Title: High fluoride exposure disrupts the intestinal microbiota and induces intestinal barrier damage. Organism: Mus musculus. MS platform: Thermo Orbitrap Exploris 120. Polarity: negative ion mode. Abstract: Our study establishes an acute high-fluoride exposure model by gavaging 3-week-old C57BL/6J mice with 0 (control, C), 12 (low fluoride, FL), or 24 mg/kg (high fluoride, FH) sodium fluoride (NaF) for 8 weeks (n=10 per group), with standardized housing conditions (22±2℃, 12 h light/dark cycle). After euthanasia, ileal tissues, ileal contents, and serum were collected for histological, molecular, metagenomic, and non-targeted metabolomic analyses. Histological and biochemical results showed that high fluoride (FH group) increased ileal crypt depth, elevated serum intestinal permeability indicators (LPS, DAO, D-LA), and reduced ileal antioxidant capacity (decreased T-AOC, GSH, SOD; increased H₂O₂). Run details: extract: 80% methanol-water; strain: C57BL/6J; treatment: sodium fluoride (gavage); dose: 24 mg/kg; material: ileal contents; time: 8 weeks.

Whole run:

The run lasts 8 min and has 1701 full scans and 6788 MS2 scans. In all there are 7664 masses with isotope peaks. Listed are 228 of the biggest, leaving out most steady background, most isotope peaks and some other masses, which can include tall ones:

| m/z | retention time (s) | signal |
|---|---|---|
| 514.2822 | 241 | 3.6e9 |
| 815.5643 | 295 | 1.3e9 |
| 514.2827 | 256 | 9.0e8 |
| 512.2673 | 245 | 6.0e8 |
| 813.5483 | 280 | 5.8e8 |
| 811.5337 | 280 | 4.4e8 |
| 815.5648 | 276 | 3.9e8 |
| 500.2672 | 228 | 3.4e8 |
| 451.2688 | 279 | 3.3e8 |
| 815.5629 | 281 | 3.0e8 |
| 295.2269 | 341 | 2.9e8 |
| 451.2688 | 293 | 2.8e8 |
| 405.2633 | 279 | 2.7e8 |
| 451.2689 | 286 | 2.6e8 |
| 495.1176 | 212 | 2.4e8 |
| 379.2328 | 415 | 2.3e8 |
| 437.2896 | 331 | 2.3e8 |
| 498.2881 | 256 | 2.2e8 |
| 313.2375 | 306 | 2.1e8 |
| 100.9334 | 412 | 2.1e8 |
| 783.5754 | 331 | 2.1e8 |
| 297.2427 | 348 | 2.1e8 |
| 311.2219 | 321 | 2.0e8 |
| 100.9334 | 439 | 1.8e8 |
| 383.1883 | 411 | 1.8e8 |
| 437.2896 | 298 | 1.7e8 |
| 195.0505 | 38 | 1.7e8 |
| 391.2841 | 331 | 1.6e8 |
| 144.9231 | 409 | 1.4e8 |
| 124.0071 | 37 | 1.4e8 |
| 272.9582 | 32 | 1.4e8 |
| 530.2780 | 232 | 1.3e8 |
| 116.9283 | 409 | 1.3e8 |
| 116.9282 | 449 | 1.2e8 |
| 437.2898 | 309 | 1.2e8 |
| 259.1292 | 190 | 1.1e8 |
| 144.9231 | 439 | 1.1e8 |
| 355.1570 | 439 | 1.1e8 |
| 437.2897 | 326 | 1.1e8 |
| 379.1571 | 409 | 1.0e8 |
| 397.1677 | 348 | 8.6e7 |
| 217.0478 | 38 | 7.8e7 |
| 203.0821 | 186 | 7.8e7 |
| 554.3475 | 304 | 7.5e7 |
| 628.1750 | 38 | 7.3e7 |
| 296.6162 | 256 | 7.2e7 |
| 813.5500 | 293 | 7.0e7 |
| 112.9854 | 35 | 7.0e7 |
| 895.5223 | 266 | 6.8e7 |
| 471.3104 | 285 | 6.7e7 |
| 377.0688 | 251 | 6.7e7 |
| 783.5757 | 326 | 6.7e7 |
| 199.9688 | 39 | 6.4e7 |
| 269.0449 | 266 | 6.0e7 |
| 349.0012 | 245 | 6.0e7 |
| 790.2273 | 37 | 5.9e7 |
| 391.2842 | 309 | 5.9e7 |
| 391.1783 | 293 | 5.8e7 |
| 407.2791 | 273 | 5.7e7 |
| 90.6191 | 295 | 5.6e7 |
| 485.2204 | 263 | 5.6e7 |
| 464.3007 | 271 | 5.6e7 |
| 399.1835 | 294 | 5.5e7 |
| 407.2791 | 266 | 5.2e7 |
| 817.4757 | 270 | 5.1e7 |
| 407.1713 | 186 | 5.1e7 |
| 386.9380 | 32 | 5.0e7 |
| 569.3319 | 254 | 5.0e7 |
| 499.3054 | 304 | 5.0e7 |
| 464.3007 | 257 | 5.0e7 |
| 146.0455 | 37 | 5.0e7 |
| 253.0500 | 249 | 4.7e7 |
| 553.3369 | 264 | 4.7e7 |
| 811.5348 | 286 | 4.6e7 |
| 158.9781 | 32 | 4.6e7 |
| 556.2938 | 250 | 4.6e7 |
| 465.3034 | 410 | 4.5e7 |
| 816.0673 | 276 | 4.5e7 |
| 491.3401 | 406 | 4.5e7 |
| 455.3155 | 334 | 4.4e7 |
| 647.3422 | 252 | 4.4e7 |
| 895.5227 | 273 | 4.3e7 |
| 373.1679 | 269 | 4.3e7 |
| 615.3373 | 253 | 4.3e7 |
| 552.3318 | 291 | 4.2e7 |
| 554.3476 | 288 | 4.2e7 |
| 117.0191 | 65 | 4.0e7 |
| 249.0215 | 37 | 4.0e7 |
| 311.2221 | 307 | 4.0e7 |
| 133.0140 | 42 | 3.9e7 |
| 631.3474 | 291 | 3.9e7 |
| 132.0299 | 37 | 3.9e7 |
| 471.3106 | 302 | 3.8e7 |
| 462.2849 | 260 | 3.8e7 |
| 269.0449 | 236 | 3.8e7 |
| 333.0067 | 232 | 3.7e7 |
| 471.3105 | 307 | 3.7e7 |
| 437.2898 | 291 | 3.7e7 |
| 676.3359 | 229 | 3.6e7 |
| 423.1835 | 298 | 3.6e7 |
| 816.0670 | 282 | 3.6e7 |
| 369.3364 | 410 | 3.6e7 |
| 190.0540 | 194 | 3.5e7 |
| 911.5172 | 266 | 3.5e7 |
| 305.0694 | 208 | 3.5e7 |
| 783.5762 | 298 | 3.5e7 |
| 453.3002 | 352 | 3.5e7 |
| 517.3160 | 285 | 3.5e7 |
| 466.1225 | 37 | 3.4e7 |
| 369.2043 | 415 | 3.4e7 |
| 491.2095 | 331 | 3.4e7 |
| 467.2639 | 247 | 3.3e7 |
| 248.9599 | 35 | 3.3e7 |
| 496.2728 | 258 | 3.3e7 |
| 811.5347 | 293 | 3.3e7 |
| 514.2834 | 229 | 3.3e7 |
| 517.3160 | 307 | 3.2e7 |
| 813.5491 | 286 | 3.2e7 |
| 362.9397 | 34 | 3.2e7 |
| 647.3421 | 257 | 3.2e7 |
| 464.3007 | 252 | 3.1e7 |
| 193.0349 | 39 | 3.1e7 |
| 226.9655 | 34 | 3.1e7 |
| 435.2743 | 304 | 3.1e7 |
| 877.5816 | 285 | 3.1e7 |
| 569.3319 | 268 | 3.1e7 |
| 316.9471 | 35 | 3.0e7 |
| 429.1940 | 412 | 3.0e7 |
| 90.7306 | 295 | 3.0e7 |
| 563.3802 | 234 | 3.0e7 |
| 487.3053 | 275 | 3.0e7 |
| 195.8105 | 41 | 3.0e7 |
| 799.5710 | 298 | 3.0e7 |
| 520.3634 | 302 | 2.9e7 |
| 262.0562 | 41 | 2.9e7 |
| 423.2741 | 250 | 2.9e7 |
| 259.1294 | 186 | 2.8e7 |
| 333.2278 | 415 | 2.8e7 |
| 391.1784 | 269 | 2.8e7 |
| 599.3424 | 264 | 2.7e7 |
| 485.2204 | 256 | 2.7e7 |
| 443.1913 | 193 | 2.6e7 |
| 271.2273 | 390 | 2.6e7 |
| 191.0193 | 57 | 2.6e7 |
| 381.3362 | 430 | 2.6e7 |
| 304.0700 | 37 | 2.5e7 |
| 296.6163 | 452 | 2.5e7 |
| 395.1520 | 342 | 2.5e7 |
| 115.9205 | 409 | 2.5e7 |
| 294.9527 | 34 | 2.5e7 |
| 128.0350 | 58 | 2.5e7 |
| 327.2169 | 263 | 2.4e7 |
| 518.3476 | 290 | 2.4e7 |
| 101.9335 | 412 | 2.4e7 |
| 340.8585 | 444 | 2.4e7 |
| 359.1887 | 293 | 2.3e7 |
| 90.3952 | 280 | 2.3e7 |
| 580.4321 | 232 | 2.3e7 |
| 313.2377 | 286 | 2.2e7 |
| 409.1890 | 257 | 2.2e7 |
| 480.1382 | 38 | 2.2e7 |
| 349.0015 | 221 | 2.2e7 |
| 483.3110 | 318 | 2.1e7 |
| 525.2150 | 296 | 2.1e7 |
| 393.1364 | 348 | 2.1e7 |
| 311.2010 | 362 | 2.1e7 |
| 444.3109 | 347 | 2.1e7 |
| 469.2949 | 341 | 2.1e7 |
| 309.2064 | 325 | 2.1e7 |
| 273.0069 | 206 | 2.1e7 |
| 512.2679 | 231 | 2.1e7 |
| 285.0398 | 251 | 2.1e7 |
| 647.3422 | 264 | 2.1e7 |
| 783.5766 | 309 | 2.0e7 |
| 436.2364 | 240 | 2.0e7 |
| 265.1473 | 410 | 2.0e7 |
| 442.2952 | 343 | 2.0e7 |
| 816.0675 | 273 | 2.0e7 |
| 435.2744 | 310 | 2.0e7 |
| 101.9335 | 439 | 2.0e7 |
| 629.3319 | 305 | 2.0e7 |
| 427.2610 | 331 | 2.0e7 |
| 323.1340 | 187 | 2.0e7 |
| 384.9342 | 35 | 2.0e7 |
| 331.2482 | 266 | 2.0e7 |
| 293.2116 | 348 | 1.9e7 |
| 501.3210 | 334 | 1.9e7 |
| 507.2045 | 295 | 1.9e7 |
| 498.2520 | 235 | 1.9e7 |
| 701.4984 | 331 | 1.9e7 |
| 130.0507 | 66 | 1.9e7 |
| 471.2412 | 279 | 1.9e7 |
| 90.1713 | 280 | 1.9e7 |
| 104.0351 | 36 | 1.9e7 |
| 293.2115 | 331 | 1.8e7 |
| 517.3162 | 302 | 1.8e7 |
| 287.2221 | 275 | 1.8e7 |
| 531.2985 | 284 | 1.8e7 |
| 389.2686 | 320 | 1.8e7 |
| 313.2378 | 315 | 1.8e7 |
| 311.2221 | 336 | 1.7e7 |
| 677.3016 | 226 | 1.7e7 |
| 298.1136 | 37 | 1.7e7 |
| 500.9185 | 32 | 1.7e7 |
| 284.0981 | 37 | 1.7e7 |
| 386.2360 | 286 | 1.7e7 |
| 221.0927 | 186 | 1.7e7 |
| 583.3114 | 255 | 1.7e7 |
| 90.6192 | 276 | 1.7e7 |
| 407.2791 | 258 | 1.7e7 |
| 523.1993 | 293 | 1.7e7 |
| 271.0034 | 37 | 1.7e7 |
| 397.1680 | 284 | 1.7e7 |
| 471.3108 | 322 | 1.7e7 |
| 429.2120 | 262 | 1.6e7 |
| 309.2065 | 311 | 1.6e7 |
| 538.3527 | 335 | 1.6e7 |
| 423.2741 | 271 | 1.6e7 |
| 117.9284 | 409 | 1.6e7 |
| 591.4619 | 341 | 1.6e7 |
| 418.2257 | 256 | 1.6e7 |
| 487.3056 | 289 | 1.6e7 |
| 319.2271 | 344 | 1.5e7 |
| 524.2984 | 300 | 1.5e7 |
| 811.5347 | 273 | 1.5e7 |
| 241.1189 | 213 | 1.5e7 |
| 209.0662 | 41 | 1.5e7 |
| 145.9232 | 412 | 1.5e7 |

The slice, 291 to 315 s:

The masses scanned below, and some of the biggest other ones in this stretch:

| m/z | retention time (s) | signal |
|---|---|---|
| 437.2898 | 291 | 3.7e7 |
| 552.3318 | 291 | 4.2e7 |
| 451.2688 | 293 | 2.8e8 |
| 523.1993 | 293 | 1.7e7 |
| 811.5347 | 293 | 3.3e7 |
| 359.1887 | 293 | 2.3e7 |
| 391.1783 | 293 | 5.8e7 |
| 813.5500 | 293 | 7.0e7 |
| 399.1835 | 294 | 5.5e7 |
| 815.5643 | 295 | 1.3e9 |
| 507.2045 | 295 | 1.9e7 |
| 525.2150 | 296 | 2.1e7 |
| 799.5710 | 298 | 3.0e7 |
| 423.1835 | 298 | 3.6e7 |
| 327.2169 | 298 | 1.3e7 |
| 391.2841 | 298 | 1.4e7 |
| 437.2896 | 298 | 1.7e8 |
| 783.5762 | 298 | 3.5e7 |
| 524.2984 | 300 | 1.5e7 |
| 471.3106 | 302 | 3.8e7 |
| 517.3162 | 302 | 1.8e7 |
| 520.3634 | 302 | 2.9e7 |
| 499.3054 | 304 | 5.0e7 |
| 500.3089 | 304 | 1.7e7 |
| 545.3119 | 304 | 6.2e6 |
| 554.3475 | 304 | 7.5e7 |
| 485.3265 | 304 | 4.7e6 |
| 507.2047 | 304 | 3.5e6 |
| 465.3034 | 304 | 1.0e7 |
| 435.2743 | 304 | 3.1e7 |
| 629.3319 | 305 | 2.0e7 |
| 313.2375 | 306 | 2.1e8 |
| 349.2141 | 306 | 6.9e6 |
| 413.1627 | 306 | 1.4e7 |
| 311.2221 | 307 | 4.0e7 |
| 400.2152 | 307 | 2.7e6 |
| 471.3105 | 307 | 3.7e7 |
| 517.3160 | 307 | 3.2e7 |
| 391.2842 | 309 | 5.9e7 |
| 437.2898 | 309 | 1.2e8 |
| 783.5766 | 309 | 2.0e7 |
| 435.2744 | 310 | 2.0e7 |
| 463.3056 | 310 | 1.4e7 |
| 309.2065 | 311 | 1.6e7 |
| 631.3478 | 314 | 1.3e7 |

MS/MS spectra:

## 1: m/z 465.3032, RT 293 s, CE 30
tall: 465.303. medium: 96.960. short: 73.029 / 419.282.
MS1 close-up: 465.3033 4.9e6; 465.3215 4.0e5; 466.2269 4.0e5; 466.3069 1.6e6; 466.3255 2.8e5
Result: [M-H]- of C27H46O4S; a weak lead is cholesterol sulfate, CC(C)CCCC(C)C1CCC2C3CC=C4CC(OS(=O)(=O)O)CCC4(C)C3CCC12C or something close to it. (p = 0.52). Likely class: Steroids and steroid derivatives.
Assigned peaks:
- 465.303: C27H45O4S- precursor
- 96.960: HO4S-
- 73.029: C3H5O2-
Candidates for C27H46O4S [M-H]-, with the chance of each:
- 41% cholesterol sulfate, CC(C)CCCC(C)C1CCC2C3CC=C4CC(OS(=O)(=O)O)CCC4(C)C3CCC12C
- 10% CC(C)CCCC(C)C1CCC2C3CC=C4C(OS(=O)(=O)O)CCCC4(C)C3CCC12C
- 7% CC(CCC(C)(C)C)C1CCC2C3CC=C4CC(OS(=O)(=O)O)CCC4(C)C3CCC12C
- 5% CC(C)CCCC(C)C1CC2C3CC=C4CC(OS(=O)(=O)O)CCC4(C)C3CCC2(C)C1
- 37% something else

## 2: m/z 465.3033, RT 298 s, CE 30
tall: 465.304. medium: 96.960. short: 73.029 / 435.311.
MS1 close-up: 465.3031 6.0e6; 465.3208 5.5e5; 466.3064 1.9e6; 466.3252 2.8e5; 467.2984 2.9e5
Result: Likely cholesterol sulfate, CC(C)CCCC(C)C1CCC2C3CC=C4CC(OS(=O)(=O)O)CCC4(C)C3CCC12C or a close isomer (C27H46O4S, [M-H]-). (p = 0.83). Likely class: Steroids and steroid derivatives.
Assigned peaks:
- 465.304: C27H45O4S- precursor
- 96.960: HO4S-
- 73.029: C3H5O2-
Candidates for C27H46O4S [M-H]-, with the chance of each:
- 42% cholesterol sulfate, CC(C)CCCC(C)C1CCC2C3CC=C4CC(OS(=O)(=O)O)CCC4(C)C3CCC12C
- 4% CC(CCC(C)(C)C)C1CCC2C3CC=C4CC(OS(=O)(=O)O)CCC4(C)C3CCC12C
- 3% CC(C)CCCC(C)C1CC2C3CC=C4CC(OS(=O)(=O)O)CCC4(C)C3CCC2(C)C1
- 3% CC(C)CCCC(C)C1CCC2C3CC=C4CCCC(OS(=O)(=O)O)C4(C)C3CCC12C
- 48% something else

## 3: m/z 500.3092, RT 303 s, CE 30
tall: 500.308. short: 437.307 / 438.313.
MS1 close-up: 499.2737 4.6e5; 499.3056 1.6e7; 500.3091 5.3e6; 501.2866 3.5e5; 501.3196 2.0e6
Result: Best ion formula, uncertain: C30H43O6-. The selected precursor is its M+1 isotope peak. (p = 0.89)

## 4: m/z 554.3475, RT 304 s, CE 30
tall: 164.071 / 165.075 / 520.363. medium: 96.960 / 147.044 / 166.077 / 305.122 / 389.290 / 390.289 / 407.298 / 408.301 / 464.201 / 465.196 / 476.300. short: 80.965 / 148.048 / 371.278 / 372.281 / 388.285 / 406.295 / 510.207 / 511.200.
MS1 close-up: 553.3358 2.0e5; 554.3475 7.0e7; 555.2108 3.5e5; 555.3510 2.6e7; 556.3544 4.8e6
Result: Ion formula C33H48NO6-; adduct and structure open.

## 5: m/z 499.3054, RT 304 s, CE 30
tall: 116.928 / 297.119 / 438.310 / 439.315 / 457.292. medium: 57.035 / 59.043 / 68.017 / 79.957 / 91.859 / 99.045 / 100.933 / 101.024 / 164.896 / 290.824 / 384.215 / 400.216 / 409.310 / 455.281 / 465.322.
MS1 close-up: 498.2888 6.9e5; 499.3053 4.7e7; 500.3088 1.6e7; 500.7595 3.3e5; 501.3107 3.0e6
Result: Ion formula C30H43O6-; adduct and structure open. A better scan would help confirm this. Much of the strong signal is not assigned to this ion.

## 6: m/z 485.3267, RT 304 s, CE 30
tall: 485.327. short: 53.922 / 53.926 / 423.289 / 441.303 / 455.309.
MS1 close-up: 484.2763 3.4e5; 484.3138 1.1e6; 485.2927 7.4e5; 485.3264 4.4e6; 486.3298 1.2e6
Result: Best ion formula, uncertain: C30H45O5-. This ion alone may not settle the call.

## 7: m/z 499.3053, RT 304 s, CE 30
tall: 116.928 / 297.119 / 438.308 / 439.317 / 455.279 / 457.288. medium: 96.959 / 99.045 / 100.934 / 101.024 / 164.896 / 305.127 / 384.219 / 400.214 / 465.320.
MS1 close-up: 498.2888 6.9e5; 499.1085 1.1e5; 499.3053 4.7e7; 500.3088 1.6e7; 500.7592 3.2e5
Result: Ion formula C30H43O6-; adduct and structure open. A better scan would help confirm this. Much of the strong signal is not assigned to this ion.

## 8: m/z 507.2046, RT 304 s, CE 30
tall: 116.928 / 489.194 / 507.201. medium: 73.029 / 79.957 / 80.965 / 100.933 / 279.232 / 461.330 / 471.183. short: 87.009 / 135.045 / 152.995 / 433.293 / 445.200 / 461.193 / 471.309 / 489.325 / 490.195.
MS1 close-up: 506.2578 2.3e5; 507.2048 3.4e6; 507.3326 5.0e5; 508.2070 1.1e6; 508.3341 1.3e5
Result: Mass differences fit H2O to 489.194, 2 H2O to 471.183. Low-mass fragments fit 87.009 C3H3O3-, 73.029 C3H5O2-. No formula scored well. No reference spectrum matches.

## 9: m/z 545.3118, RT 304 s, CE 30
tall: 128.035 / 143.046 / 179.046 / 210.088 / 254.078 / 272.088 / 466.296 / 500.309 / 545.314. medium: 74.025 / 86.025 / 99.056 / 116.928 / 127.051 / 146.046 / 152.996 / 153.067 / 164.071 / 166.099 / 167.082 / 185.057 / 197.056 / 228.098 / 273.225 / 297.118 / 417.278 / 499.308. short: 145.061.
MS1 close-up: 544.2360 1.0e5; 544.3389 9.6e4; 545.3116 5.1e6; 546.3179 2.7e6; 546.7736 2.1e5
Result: Best ion formula, uncertain: C31H45O8-. This ion alone may not settle the call.

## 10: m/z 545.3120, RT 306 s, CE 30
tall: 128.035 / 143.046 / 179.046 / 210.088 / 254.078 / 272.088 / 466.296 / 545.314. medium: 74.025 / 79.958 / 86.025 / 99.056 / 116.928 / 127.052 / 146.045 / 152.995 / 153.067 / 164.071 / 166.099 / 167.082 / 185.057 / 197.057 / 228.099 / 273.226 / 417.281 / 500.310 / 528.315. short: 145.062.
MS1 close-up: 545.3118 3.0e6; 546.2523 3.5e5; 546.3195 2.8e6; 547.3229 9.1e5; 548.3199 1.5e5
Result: Low-mass fragments fit 153.067 C7H9N2O2-, 146.045 C5H8NO4-, 143.046 C5H7N2O3-, 128.035 C5H6NO3-, 99.056 C4H7N2O-, 86.025 C3H4NO2-, 74.025 C2H4NO2-. No formula scored well. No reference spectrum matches.

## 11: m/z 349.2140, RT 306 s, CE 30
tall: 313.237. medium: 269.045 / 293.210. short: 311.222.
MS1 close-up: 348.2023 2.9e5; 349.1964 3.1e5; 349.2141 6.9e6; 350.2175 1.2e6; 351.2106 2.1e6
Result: C18H34ClO4-; most likely C18H34O4 as [M+Cl]-. No structure assigned. (p = 0.79). Likely class: Fatty Acyls.
Assigned peaks:
- 313.237: C18H33O4- loss of HCl
Candidates for C18H34O4 [M+Cl]-, with the chance of each:
- 10% 9-hydroxy-9-(5-pentyloxolan-2-yl)nonanoic acid, CCCCCC1CCC(C(O)CCCCCCCC(=O)O)O1
- 90% something else

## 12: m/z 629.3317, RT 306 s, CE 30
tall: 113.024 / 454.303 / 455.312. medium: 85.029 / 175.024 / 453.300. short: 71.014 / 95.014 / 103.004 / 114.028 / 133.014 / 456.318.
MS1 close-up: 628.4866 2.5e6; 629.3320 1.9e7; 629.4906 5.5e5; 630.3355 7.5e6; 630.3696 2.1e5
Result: Best ion formula, uncertain: C35H49O10-. This ion alone may not settle the call. Much of the strong signal is not assigned to this ion.

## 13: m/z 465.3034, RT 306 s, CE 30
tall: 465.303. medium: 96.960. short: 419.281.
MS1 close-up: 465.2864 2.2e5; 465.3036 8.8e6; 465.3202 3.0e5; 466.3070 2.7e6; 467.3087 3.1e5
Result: C27H45O4S-; most likely C27H46O4S as [M-H]-. No structure assigned. (p = 0.78). Likely class: Steroids and steroid derivatives. A better scan would help confirm this.
Assigned peaks:
- 465.303: C27H45O4S- precursor
- 96.960: HO4S-
Candidates for C27H46O4S [M-H]-, with the chance of each:
- 32% cholesterol sulfate, CC(C)CCCC(C)C1CCC2C3CC=C4CC(OS(=O)(=O)O)CCC4(C)C3CCC12C
- 12% CC(C)CCCC(C)C1CCC2C3CC=C4C(OS(=O)(=O)O)CCCC4(C)C3CCC12C
- 8% CC(CCC(C)(C)C)C1CCC2C3CC=C4CC(OS(=O)(=O)O)CCC4(C)C3CCC12C
- 6% CC(C)CCCC(C)C1CC2C3CC=C4CC(OS(=O)(=O)O)CCC4(C)C3CCC2(C)C1
- 4% CC(C)CCCC(C)C1CCC2C3CC=C4CCCC(OS(=O)(=O)O)C4(C)C3CCC12C
- 38% something else

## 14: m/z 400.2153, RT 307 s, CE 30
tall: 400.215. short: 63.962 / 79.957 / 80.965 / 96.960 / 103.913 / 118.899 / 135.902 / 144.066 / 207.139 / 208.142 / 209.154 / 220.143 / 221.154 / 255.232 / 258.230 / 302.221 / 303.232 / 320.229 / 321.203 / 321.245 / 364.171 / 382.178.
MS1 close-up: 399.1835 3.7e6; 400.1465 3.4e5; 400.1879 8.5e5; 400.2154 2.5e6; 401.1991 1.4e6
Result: Best ion formula, uncertain: C20H34NO5S-. A better scan would help confirm this. (p = 0.76).
Assigned peaks:
- 400.215: C20H34NO5S- precursor
- 364.171: C20H28O4S-•
- 303.232: C20H31O2- loss of H3NO3S
- 255.232: C16H31O2- loss of C4H3NO3S
- 221.154: C14H21O2- loss of C6H13NO3S
- 209.154: C13H21O2- loss of C7H13NO3S
- 207.139: C13H19O2- loss of C7H15NO3S
- 144.066: C6H10NO3-
- 96.960: HO4S-
- 80.965: HO3S-

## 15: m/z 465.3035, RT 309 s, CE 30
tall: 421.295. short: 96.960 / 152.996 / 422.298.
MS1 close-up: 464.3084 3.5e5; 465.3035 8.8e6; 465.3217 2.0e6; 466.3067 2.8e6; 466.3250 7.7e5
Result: Ion formula C27H45O4S-; adduct and structure open. A better scan would help confirm this. Much of the strong signal is not assigned to this ion.

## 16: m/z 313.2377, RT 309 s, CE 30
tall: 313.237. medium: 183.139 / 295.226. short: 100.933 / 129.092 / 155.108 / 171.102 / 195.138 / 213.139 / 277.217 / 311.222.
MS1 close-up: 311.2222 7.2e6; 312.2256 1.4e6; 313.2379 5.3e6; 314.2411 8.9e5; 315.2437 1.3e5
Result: Appears at about the same time as scan 11, and together they fit one molecule, C18H34O4, as [M+Cl]- there and [M-H]- here. The ion is then C18H33O4-.
Assigned peaks:
- 313.237: C18H33O4- precursor
- 277.217: C18H29O2- loss of 2 H2O
- 195.138: C12H19O2- loss of C6H14O2
- 183.139: C11H19O2- loss of C7H14O2
- 171.102: C9H15O3- loss of C9H18O
- 155.108: C9H15O2- loss of C9H18O2
- 129.092: C7H13O2- loss of C11H20O2

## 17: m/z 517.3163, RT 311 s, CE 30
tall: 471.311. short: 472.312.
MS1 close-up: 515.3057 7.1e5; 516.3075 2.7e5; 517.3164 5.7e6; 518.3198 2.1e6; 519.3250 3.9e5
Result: Best ion formula, uncertain: C30H45O7-. (p = 0.78).
Assigned peaks:
- 471.311: C29H43O5- loss of CH2O2

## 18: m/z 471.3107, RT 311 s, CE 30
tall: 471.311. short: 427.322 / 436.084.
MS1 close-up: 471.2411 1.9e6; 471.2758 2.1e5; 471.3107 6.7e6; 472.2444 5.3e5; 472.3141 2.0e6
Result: Comes out with scan 17, whose fragments include this mass, so it may be a piece formed before the scan. Without that clue: C29H43O5-; most likely C29H44O5 as [M-H]-. No structure assigned. A better scan would help confirm this. (p = 0.92).
Assigned peaks:
- 471.311: C29H43O5- precursor
- 427.322: C28H43O3- loss of CO2

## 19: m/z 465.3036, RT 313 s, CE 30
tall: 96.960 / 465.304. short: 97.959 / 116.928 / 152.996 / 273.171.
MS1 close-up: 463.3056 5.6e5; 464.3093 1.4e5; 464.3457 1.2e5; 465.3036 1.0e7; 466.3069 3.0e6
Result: C27H45O4S-; most likely C27H46O4S as [M-H]-. No structure assigned. (p = 0.78). Likely class: Steroids and steroid derivatives. A better scan would help confirm this.
Assigned peaks:
- 465.304: C27H45O4S- precursor
- 96.960: HO4S-
Candidates for C27H46O4S [M-H]-, with the chance of each:
- 32% cholesterol sulfate, CC(C)CCCC(C)C1CCC2C3CC=C4CC(OS(=O)(=O)O)CCC4(C)C3CCC12C
- 12% CC(C)CCCC(C)C1CCC2C3CC=C4C(OS(=O)(=O)O)CCCC4(C)C3CCC12C
- 8% CC(CCC(C)(C)C)C1CCC2C3CC=C4CC(OS(=O)(=O)O)CCC4(C)C3CCC12C
- 6% CC(C)CCCC(C)C1CC2C3CC=C4CC(OS(=O)(=O)O)CCC4(C)C3CCC2(C)C1
- 4% CC(C)CCCC(C)C1CCC2C3CC=C4CCCC(OS(=O)(=O)O)C4(C)C3CCC12C
- 38% something else

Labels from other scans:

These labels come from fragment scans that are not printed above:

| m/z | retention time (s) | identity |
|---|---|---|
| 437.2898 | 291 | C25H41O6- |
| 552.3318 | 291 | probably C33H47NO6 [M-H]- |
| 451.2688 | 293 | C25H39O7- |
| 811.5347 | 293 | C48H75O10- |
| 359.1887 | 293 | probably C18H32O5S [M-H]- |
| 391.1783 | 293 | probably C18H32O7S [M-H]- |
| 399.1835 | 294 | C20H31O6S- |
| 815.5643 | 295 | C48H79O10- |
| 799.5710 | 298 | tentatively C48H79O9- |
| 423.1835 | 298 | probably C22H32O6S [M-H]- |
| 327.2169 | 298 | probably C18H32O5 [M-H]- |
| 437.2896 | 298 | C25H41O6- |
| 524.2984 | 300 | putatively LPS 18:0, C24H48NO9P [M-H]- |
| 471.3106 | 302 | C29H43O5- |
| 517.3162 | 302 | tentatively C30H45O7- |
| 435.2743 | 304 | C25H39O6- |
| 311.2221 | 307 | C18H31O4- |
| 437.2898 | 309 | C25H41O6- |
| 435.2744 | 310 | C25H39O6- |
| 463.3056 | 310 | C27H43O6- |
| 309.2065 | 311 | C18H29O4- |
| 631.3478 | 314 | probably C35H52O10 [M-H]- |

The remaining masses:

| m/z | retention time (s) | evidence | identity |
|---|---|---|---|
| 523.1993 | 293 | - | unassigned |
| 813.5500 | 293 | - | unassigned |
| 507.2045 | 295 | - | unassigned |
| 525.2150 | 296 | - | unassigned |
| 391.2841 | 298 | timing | probably [M-H]- of the molecule that gives 437.2896 (C24H40O4) |
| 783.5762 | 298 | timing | probably [2M-H]- of the molecule that gives 437.2896 (C24H40O4) |
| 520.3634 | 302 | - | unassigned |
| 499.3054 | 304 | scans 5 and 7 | probably C30H43O6- (the spectrum may be mixed) |
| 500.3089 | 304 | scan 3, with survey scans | probably an isotope peak of 499.3054 |
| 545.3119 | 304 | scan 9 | tentatively C31H45O8- |
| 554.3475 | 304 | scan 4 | probably C33H48NO6- |
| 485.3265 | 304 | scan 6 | tentatively C30H45O5- |
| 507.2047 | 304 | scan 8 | unassigned |
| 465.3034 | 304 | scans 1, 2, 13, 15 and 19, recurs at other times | likely cholesterol sulfate or an isomer, C27H46O4S [M-H]- (perhaps background, or a peak's tail) |
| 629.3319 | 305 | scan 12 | tentatively C35H49O10- (the spectrum may be mixed) |
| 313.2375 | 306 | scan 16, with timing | probably [M-H]- of the molecule that gives 349.2141 (C18H34O4) |
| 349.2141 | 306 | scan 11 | probably C18H34O4 [M+Cl]- |
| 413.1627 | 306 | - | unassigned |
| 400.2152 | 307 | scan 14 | tentatively C20H34NO5S- |
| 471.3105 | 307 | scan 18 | probably C29H44O5 [M-H]- |
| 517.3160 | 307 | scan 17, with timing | probably [M+HCOO]- of the molecule that gives 471.3105 (C29H44O5) |
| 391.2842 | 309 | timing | probably [M-H]- of the molecule that gives 437.2898 (C24H40O4) |
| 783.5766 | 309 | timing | probably [2M-H]- of the molecule that gives 437.2898 (C24H40O4) |

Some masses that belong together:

- At 298 s, 3 masses probably come from one molecule, C24H40O4: 437.2896 [M+HCOO]-, 391.2841 [M-H]- and 783.5762 [2M-H]-.
- At 306 s, 2 masses probably come from one molecule, C18H34O4: 349.2141 [M+Cl]- and 313.2375 [M-H]-.
- At 307 s, 2 masses probably come from one molecule, C29H44O5: 471.3105 [M-H]- and 517.3160 [M+HCOO]-.
- At 309 s, 3 masses probably come from one molecule, C24H40O4: 437.2898 [M+HCOO]-, 391.2842 [M-H]- and 783.5766 [2M-H]-.